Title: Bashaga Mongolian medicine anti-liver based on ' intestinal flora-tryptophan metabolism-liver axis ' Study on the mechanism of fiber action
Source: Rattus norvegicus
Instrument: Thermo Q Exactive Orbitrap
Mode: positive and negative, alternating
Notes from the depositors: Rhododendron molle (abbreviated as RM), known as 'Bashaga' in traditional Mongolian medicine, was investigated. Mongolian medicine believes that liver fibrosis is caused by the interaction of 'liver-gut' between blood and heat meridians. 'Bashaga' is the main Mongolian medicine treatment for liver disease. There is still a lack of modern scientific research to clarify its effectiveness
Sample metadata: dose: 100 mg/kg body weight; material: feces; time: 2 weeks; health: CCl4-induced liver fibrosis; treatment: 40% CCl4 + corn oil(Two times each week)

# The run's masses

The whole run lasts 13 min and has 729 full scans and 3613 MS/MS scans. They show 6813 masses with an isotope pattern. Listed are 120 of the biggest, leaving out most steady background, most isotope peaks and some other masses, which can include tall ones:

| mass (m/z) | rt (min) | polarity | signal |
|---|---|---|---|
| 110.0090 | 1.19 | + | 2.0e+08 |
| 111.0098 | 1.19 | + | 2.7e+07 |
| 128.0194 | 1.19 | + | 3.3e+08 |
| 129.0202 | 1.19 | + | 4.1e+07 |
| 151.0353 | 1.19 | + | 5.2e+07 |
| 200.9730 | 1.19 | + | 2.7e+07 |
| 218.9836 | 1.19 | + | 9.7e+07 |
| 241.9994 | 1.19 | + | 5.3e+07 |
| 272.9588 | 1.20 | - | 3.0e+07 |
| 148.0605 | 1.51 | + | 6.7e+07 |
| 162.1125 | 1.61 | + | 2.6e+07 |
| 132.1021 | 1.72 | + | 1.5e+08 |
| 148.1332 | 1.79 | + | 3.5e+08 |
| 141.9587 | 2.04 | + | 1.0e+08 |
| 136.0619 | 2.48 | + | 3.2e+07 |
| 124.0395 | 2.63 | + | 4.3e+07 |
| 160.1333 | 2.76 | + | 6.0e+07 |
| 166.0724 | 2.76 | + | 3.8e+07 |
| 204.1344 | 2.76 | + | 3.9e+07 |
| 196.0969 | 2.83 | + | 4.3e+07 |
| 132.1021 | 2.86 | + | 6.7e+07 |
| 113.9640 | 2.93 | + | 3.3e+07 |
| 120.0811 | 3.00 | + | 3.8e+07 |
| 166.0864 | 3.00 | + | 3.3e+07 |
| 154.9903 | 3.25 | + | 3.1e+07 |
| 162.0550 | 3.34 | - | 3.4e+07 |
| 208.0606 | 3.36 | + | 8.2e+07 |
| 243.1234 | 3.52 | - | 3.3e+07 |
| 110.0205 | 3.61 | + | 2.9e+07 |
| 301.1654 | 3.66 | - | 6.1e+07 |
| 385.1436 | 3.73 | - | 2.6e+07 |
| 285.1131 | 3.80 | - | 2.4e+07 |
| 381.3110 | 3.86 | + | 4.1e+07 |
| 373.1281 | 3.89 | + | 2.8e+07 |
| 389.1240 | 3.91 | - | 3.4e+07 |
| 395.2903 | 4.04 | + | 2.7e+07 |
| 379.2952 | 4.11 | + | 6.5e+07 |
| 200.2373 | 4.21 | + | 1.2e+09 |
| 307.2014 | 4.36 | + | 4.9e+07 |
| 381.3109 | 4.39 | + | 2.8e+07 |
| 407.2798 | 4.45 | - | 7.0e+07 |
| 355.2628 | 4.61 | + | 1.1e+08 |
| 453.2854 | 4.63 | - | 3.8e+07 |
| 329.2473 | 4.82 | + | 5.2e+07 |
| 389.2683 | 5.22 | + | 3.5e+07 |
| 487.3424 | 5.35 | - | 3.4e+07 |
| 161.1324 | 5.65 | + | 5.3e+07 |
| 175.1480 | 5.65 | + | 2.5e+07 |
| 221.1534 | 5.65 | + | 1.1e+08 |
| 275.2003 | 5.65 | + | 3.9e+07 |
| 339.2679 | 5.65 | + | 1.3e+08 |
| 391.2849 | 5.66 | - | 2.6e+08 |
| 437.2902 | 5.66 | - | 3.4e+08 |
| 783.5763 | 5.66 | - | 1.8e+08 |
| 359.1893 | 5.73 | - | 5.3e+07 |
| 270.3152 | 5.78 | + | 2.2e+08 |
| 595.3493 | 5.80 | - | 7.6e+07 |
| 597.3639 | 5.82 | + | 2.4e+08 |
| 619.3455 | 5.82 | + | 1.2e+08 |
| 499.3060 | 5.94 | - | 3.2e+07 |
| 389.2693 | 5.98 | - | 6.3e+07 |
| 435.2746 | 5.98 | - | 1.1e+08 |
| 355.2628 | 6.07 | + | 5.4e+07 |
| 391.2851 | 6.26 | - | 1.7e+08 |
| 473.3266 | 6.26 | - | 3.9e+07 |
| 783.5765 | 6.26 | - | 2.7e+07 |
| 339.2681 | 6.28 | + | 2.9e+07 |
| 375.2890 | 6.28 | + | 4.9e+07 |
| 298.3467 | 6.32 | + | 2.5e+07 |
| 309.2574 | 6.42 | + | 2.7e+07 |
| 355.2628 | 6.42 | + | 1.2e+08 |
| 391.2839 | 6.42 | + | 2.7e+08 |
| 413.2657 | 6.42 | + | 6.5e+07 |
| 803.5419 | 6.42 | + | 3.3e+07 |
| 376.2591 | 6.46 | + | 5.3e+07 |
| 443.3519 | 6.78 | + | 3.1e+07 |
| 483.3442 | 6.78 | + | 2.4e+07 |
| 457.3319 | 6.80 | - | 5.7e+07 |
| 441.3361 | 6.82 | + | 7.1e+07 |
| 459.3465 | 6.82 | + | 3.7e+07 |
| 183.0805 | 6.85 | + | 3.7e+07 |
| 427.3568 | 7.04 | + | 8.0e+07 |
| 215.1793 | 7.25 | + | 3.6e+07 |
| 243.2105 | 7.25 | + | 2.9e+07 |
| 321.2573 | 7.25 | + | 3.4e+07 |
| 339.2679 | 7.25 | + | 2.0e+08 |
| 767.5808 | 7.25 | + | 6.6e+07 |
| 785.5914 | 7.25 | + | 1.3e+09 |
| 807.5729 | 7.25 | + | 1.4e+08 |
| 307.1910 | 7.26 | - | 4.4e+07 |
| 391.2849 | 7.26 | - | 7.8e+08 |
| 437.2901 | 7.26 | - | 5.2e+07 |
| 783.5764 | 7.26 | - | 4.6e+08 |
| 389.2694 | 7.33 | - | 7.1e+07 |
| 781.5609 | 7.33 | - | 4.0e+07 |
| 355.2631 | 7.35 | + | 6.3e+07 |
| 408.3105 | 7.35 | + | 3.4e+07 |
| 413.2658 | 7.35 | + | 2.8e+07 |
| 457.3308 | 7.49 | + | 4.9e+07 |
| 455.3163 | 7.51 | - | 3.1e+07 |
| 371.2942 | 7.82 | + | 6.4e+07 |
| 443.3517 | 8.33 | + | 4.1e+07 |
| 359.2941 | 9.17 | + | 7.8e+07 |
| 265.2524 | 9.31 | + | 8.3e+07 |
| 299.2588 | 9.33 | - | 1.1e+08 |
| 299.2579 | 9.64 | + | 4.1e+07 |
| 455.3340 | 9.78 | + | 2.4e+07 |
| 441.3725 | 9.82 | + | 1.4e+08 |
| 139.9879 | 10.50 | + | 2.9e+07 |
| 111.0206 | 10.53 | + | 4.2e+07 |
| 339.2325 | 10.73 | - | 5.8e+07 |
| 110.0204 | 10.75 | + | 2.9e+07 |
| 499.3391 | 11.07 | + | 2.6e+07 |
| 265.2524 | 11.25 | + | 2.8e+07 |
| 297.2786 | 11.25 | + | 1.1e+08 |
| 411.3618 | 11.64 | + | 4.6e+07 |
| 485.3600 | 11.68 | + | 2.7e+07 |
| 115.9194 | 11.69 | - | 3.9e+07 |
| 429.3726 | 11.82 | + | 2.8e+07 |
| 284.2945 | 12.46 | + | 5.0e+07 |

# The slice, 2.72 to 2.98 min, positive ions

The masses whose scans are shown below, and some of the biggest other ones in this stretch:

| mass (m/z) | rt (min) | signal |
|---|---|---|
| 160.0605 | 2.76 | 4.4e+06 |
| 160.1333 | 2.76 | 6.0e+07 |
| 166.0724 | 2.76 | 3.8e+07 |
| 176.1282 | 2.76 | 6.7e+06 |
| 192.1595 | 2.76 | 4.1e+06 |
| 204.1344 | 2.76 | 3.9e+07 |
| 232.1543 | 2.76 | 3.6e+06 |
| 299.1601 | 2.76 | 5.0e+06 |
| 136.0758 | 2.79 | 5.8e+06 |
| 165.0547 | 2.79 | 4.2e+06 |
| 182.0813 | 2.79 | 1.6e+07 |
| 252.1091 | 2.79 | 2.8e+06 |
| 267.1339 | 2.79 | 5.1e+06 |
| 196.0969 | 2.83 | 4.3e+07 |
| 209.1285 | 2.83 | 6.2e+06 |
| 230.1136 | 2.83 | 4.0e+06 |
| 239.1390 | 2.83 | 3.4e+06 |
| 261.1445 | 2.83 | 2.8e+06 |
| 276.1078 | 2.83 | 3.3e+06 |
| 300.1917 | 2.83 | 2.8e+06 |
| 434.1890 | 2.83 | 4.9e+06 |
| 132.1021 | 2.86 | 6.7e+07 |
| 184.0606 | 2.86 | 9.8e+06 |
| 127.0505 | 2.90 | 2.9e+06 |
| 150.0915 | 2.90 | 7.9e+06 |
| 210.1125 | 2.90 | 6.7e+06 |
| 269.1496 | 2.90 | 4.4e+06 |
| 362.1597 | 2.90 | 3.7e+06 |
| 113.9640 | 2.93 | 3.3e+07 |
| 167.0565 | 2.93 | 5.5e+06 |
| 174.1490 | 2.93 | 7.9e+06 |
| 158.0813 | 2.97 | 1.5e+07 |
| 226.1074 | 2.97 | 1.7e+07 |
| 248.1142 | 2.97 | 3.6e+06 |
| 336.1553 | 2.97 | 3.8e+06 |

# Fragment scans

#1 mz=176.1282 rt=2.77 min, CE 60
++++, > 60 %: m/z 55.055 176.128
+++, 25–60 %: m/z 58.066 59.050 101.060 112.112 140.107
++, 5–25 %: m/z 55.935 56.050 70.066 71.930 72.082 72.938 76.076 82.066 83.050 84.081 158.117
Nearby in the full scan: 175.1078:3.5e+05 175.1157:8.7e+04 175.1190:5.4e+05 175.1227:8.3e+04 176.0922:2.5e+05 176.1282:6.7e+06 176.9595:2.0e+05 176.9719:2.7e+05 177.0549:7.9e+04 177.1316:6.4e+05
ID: Likely 5-(2-hydroxypropylamino)pentanoic acid, CC(O)CNCCCCC(=O)O (C8H17NO3, [M+H]+).
Assigned peaks:
  55.055 C4H7+
  56.050 C3H6N+
  58.066 C3H8N+
  59.050 C3H7O+
  70.066 C4H8N+
  72.082 C4H10N+
  76.076 C3H10NO+
  82.066 C5H8N+
  83.050 C5H7O+
  84.081 C5H10N+ loss of C3H8O3
  101.060 C5H9O2+ loss of C3H9NO
  112.112 C7H14N+ loss of CH2O2 + H2O
  140.107 C8H14NO+ loss of 2 H2O
  158.117 C8H16NO2+ loss of H2O
  176.128 C8H18NO3+ (precursor)
Chance of each structure for C8H17NO3 [M+H]+:
  5-(2-hydroxypropylamino)pentanoic acid, CC(O)CNCCCCC(=O)O: 77%
  other: 23%

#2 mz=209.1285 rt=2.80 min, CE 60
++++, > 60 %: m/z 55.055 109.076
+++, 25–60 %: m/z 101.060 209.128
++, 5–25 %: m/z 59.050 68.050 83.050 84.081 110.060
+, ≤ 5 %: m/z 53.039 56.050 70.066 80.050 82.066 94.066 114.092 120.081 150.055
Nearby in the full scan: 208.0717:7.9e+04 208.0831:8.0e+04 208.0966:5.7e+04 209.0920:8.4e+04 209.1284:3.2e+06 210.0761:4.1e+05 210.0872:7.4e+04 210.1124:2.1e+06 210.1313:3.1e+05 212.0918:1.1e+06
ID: Ion formula probably C11H17N2O2+.
Assigned peaks:
  55.055 C4H7+
  59.050 C3H7O+
  68.050 C4H6N+
  70.066 C4H8N+
  83.050 C5H7O+
  84.081 C5H10N+
  101.060 C5H9O2+
  109.076 C6H9N2+
  110.060 C6H8NO+ loss of C5H9NO
  150.055 C8H8NO2+ loss of C3H9N
  209.128 C11H17N2O2+ (precursor)

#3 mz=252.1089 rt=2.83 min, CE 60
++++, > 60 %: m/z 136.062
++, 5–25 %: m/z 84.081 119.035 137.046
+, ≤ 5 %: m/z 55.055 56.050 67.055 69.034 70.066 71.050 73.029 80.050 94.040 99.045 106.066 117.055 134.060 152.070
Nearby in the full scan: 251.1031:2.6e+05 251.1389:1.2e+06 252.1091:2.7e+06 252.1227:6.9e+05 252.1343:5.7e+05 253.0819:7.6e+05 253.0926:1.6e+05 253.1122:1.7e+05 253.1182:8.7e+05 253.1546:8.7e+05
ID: Tentatively Deoxyadenosine, Nc1ncnc2c1ncn2C1CC(O)C(CO)O1 (C10H13N5O3, [M+H]+).
Assigned peaks:
  55.055 C4H7+
  84.081 C5H10N+
  119.035 C5H3N4+
  136.062 C5H6N5+
  137.046 C5H5N4O+
Chance of each structure for C10H13N5O3 [M+H]+:
  Deoxyadenosine, Nc1ncnc2c1ncn2C1CC(O)C(CO)O1: 52%
  5'-deoxyadenosine, CC1OC(n2cnc3c(N)ncnc32)C(O)C1O: 5%
  other: 43%

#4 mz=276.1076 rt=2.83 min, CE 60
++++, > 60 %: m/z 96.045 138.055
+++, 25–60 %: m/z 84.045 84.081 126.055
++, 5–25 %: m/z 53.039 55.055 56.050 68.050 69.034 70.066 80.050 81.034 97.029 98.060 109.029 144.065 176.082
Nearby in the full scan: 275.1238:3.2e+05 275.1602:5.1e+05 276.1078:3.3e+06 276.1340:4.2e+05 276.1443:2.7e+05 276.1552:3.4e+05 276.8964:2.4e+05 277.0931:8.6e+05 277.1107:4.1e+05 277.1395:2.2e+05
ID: The ion is C11H18NO7+. Likely class: Organooxygen compounds.
Assigned peaks:
  53.039 C4H5+
  55.055 C4H7+
  56.050 C3H6N+
  68.050 C4H6N+
  69.034 C4H5O+
  70.066 C4H8N+
  80.050 C5H6N+
  81.034 C5H5O+
  84.045 C4H6NO+
  84.081 C5H10N+
  96.045 C5H6NO+
  97.029 C5H5O2+
  98.060 C5H8NO+
  109.029 C6H5O2+
  126.055 C6H8NO2+
  138.055 C7H8NO2+
  144.065 C6H10NO3+

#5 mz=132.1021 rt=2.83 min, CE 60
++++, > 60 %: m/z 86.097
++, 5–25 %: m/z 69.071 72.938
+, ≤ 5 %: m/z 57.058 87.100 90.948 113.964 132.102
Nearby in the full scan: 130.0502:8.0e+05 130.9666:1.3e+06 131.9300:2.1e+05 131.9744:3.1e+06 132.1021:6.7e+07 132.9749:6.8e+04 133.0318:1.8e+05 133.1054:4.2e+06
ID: [M+H]+ of C6H13NO2; a weak lead is Isoleucine, CCC(C)C(N)C(=O)O or something close to it. Likely class: Carboxylic acids and derivatives.
Assigned peaks:
  69.071 C5H9+ loss of CH5NO2
  86.097 C5H12N+ loss of CH2O2
  132.102 C6H14NO2+ (precursor)

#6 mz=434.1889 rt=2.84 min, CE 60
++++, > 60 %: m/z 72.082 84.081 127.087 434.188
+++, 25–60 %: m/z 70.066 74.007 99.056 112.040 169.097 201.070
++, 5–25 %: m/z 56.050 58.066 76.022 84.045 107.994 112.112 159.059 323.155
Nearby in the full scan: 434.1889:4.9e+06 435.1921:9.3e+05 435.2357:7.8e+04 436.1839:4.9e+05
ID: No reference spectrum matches. Candidate ion formulas, none certain: C25H28N3O2S+ 0.39. Small ions: 127.087 C6H11N2O+, 112.112 C7H14N+, 112.040 C5H6NO2+, 99.056 C4H7N2O+, 84.081 C5H10N+, 84.045 C4H6NO+, 72.082 C4H10N+, 70.066 C4H8N+. Commonly read as 84.081 (lysine or pipecolate immonium), 70.066 (proline immonium), though other structures fit.

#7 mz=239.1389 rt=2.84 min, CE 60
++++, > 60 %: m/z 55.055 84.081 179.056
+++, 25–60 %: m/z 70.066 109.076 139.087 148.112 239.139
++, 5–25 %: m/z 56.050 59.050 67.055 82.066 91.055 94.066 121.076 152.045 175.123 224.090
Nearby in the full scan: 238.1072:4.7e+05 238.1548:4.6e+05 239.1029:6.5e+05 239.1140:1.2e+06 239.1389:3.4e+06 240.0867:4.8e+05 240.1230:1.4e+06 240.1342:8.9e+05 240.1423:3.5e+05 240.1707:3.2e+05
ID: Ion formula probably C12H19N2O3+. The call may need more than this one scan.
Assigned peaks:
  55.055 C4H7+
  56.050 C3H6N+
  59.050 C3H7O+
  67.055 C5H7+
  70.066 C4H8N+
  82.066 C5H8N+
  84.081 C5H10N+
  91.055 C7H7+
  94.066 C6H8N+
  109.076 C6H9N2+
  121.076 C7H9N2+
  139.087 C7H11N2O+
  148.112 C10H14N+ loss of C2H5NO3
  175.123 C11H15N2+ loss of CH2O2 + H2O
  239.139 C12H19N2O3+ (precursor)

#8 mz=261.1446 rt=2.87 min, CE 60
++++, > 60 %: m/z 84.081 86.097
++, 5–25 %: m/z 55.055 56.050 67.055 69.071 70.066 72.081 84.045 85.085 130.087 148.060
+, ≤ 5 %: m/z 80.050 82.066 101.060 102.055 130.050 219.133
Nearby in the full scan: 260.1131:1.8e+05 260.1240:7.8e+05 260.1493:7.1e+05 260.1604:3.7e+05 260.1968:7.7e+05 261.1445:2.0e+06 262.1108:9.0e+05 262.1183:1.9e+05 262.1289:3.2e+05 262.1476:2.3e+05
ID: Likely Leu-Glu, CC(C)CC(N)C(=O)NC(CCC(=O)O)C(=O)O or a close isomer (C11H20N2O5, [M+H]+). Likely class: Carboxylic acids and derivatives.
Assigned peaks:
  55.055 C4H7+
  56.050 C3H6N+
  67.055 C5H7+
  69.071 C5H9+
  70.066 C4H8N+
  72.081 C4H10N+
  82.066 C5H8N+
  84.045 C4H6NO+
  84.081 C5H10N+
  86.097 C5H12N+
  101.060 C5H9O2+
  130.087 C6H12NO2+
  148.060 C5H10NO4+
Chance of each structure for C11H20N2O5 [M+H]+:
  Leu-Glu, CC(C)CC(N)C(=O)NC(CCC(=O)O)C(=O)O: 18%
  Isoleucylglutamate, CCC(C)C(N)C(=O)NC(CCC(=O)O)C(=O)O: 4%
  other: 78%

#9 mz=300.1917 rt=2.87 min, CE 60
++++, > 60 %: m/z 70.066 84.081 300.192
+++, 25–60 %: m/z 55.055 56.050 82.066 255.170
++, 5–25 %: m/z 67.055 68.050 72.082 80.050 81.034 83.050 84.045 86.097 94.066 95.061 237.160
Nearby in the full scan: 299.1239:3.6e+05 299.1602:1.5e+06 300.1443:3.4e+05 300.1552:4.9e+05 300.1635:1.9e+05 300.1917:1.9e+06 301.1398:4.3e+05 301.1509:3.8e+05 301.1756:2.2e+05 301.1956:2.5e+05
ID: Ion formula probably C14H26N3O4+. The call may need more than this one scan.
Assigned peaks:
  55.055 C4H7+
  56.050 C3H6N+
  67.055 C5H7+
  68.050 C4H6N+
  70.066 C4H8N+
  72.082 C4H10N+
  80.050 C5H6N+
  81.034 C5H5O+
  82.066 C5H8N+
  83.050 C5H7O+
  84.045 C4H6NO+
  84.081 C5H10N+
  86.097 C5H12N+
  94.066 C6H8N+
  95.061 C5H7N2+
  300.192 C14H26N3O4+ (precursor)

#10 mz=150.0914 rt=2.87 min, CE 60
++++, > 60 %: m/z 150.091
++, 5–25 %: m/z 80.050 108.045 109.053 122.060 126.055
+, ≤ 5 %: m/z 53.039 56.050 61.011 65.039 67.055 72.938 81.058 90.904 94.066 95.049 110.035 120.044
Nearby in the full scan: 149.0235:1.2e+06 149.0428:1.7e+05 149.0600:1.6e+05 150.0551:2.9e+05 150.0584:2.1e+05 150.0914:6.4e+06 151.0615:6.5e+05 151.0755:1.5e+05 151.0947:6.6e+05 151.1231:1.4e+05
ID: The ion is C9H12NO+.
Assigned peaks:
  53.039 C4H5+ loss of C5H7NO
  56.050 C3H6N+ loss of C6H6O
  65.039 C5H5+ loss of C4H7NO
  67.055 C5H7+ loss of C4H5NO
  80.050 C5H6N+ loss of C4H6O
  94.066 C6H8N+ loss of C3H4O
  95.049 C6H7O+ loss of C3H5N
  108.045 C6H6NO+ loss of C3H6
  109.053 C6H7NO+•
  120.044 C7H6NO+ loss of C2H6
  122.060 C7H8NO+ loss of C2H4
  150.091 C9H12NO+ (precursor)

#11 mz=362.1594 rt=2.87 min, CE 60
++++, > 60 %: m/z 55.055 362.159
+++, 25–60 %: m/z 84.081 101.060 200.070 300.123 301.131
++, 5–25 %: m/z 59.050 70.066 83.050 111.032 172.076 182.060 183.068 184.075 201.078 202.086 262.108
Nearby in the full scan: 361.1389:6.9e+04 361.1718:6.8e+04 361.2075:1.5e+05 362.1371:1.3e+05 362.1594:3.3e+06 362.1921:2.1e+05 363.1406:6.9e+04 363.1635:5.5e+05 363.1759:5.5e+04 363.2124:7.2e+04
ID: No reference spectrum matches. No formula scored well. Small ions: 101.060 C5H9O2+, 84.081 C5H10N+, 83.050 C5H7O+, 70.066 C4H8N+. Commonly read as 84.081 (lysine or pipecolate immonium), though other structures fit.

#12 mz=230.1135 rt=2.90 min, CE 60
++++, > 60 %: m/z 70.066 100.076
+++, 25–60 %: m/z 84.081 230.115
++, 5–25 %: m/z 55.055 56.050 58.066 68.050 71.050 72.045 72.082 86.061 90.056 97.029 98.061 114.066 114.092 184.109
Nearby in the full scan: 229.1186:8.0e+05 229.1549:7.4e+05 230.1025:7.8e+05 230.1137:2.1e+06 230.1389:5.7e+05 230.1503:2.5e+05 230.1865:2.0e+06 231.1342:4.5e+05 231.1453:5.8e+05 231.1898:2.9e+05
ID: Ion C9H16N3O4+, likely [M+H]+ of C9H15N3O4; structure open. The spectrum may be mixed.
Assigned peaks:
  55.055 C4H7+
  56.050 C3H6N+
  58.066 C3H8N+
  68.050 C4H6N+
  70.066 C4H8N+
  71.050 C4H7O+
  72.045 C3H6NO+
  72.082 C4H10N+
  84.081 C5H10N+
  86.061 C4H8NO+
  90.056 C3H8NO2+
  97.029 C5H5O2+
  98.061 C5H8NO+
  100.076 C5H10NO+
  114.066 C4H8N3O+
  114.092 C6H12NO+
  184.109 C8H14N3O2+ loss of CH2O2
  230.115 C9H16N3O4+ (precursor)

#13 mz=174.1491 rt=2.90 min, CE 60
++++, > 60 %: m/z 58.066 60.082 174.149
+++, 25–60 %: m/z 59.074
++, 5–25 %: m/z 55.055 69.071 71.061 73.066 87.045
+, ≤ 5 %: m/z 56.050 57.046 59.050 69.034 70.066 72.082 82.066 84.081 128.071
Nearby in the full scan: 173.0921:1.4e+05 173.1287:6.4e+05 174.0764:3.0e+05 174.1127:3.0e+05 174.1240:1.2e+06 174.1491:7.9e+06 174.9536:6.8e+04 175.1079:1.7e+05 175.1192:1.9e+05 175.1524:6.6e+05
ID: Ion C9H20NO2+, likely [M+H]+ of C9H19NO2; structure open.
Assigned peaks:
  55.055 C4H7+
  58.066 C3H8N+
  60.082 C3H10N+
  69.071 C5H9+
  70.066 C4H8N+
  73.066 C4H9O+
  84.081 C5H10N+ loss of C4H10O2
  87.045 C4H7O2+ loss of C5H13N
  174.149 C9H20NO2+ (precursor)
Chance of each structure for C9H19NO2 [M+H]+:
  3-methyl-2-(trimethylammonio)pentanoate, CCC(C)C(C(=O)[O-])[N+](C)(C)C: 18%
  [(1S)-1-carboxy-3-methylbutyl]-trimethylazanium, CC(C)CC(C(=O)[O-])[N+](C)(C)C: 11%
  other: 71%

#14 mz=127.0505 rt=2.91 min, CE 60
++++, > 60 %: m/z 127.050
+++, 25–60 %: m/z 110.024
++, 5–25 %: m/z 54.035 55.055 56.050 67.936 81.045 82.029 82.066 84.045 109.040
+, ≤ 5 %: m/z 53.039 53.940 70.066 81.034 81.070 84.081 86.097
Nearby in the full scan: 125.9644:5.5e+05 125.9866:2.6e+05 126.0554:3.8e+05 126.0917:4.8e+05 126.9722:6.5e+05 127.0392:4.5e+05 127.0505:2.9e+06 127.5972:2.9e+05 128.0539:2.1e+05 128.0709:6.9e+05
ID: Likely Thymine, Cc1cnc(O)nc1O (C5H6N2O2, [M+H]+).
Assigned peaks:
  53.039 C4H5+ loss of CH2N2O2
  54.035 C3H4N+ loss of C2H3NO2
  55.055 C4H7+ loss of CN2O2
  56.050 C3H6N+ loss of C2HNO2
  81.045 C4H5N2+ loss of CH2O2
  82.029 C4H4NO+ loss of CH3NO
  84.045 C4H6NO+ loss of HNCO
  109.040 C5H5N2O+ loss of H2O
  110.024 C5H4NO2+ loss of NH3
  127.050 C5H7N2O2+ (precursor)
Chance of each structure for C5H6N2O2 [M+H]+:
  Thymine, Cc1cnc(O)nc1O: 86%
  other: 14%

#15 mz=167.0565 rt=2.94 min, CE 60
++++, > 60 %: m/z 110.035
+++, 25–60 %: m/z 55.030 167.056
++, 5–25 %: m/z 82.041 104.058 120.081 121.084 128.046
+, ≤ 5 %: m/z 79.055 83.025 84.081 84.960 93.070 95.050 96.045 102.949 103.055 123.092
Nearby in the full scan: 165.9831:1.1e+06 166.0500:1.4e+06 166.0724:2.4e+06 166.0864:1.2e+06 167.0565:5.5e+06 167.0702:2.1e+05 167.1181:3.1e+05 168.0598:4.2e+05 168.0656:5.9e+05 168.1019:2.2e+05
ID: Likely 1-Methylxanthine, Cn1c(=O)[nH]c2nc[nH]c2c1=O (C6H6N4O2, [M+H]+). Likely class: Imidazopyrimidines.
Assigned peaks:
  55.030 C2H3N2+
  82.041 C3H4N3+ loss of C3H3NO2
  83.025 C3H3N2O+ loss of C3H4N2O
  110.035 C4H4N3O+ loss of C2H3NO
  128.046 C4H6N3O2+ loss of C2HN
  167.056 C6H7N4O2+ (precursor)
Chance of each structure for C6H6N4O2 [M+H]+:
  1-Methylxanthine, Cn1c(=O)[nH]c2nc[nH]c2c1=O: 71%
  3-imino-5-methylpyrrolo[3,4-c]pyrazole-4,6-diol, Cn1c(O)c2c(c1O)C(=N)N=N2: 6%
  other: 23%

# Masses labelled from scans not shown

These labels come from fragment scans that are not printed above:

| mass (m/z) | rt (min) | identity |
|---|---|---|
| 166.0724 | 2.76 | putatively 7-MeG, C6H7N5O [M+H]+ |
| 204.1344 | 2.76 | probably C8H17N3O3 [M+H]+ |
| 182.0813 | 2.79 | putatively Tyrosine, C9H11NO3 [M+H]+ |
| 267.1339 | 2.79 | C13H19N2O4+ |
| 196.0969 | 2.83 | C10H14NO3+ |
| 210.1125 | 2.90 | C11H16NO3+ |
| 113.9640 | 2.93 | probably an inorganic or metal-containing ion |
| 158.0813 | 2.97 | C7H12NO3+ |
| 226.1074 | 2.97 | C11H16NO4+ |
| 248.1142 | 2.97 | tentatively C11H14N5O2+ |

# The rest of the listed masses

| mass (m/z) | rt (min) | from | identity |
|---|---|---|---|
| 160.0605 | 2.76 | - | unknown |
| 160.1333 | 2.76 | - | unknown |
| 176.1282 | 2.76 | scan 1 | likely 5-(2-hydroxypropylamino)pentanoic acid, C8H17NO3 [M+H]+ |
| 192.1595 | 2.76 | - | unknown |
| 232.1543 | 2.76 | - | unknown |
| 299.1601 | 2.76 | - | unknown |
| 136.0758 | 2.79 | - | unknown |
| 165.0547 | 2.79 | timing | probably [M+H-NH3]+ of the molecule that gives 182.0813 (putatively Tyrosine) |
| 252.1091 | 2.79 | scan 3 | tentatively Deoxyadenosine, C10H13N5O3 [M+H]+ |
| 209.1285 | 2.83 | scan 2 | tentatively C11H17N2O2+ |
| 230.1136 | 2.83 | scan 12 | probably C9H15N3O4 [M+H]+ (the spectrum may be mixed) |
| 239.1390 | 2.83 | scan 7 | tentatively C12H19N2O3+ |
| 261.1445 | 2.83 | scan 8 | likely Leu-Glu or an isomer, C11H20N2O5 [M+H]+ |
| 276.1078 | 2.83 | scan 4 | C11H18NO7+ |
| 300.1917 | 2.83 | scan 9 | tentatively C14H26N3O4+ |
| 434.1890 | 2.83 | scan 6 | unknown |
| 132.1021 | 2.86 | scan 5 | tentatively Isoleucine or an isomer, C6H13NO2 [M+H]+ |
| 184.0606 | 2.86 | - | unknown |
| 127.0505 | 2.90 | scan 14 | likely Thymine, C5H6N2O2 [M+H]+ |
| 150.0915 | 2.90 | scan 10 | C9H12NO+ |
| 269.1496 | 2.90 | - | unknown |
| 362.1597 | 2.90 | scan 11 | unknown |
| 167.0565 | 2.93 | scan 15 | likely 1-Methylxanthine, C6H6N4O2 [M+H]+ |
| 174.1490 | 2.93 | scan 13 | probably C9H19NO2 [M+H]+ |
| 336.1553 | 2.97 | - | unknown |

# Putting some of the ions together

- At 2.79 min, 2 masses probably come from one molecule, putatively Tyrosine (C9H11NO3): 182.0813 [M+H]+ and 165.0547 [M+H-NH3]+.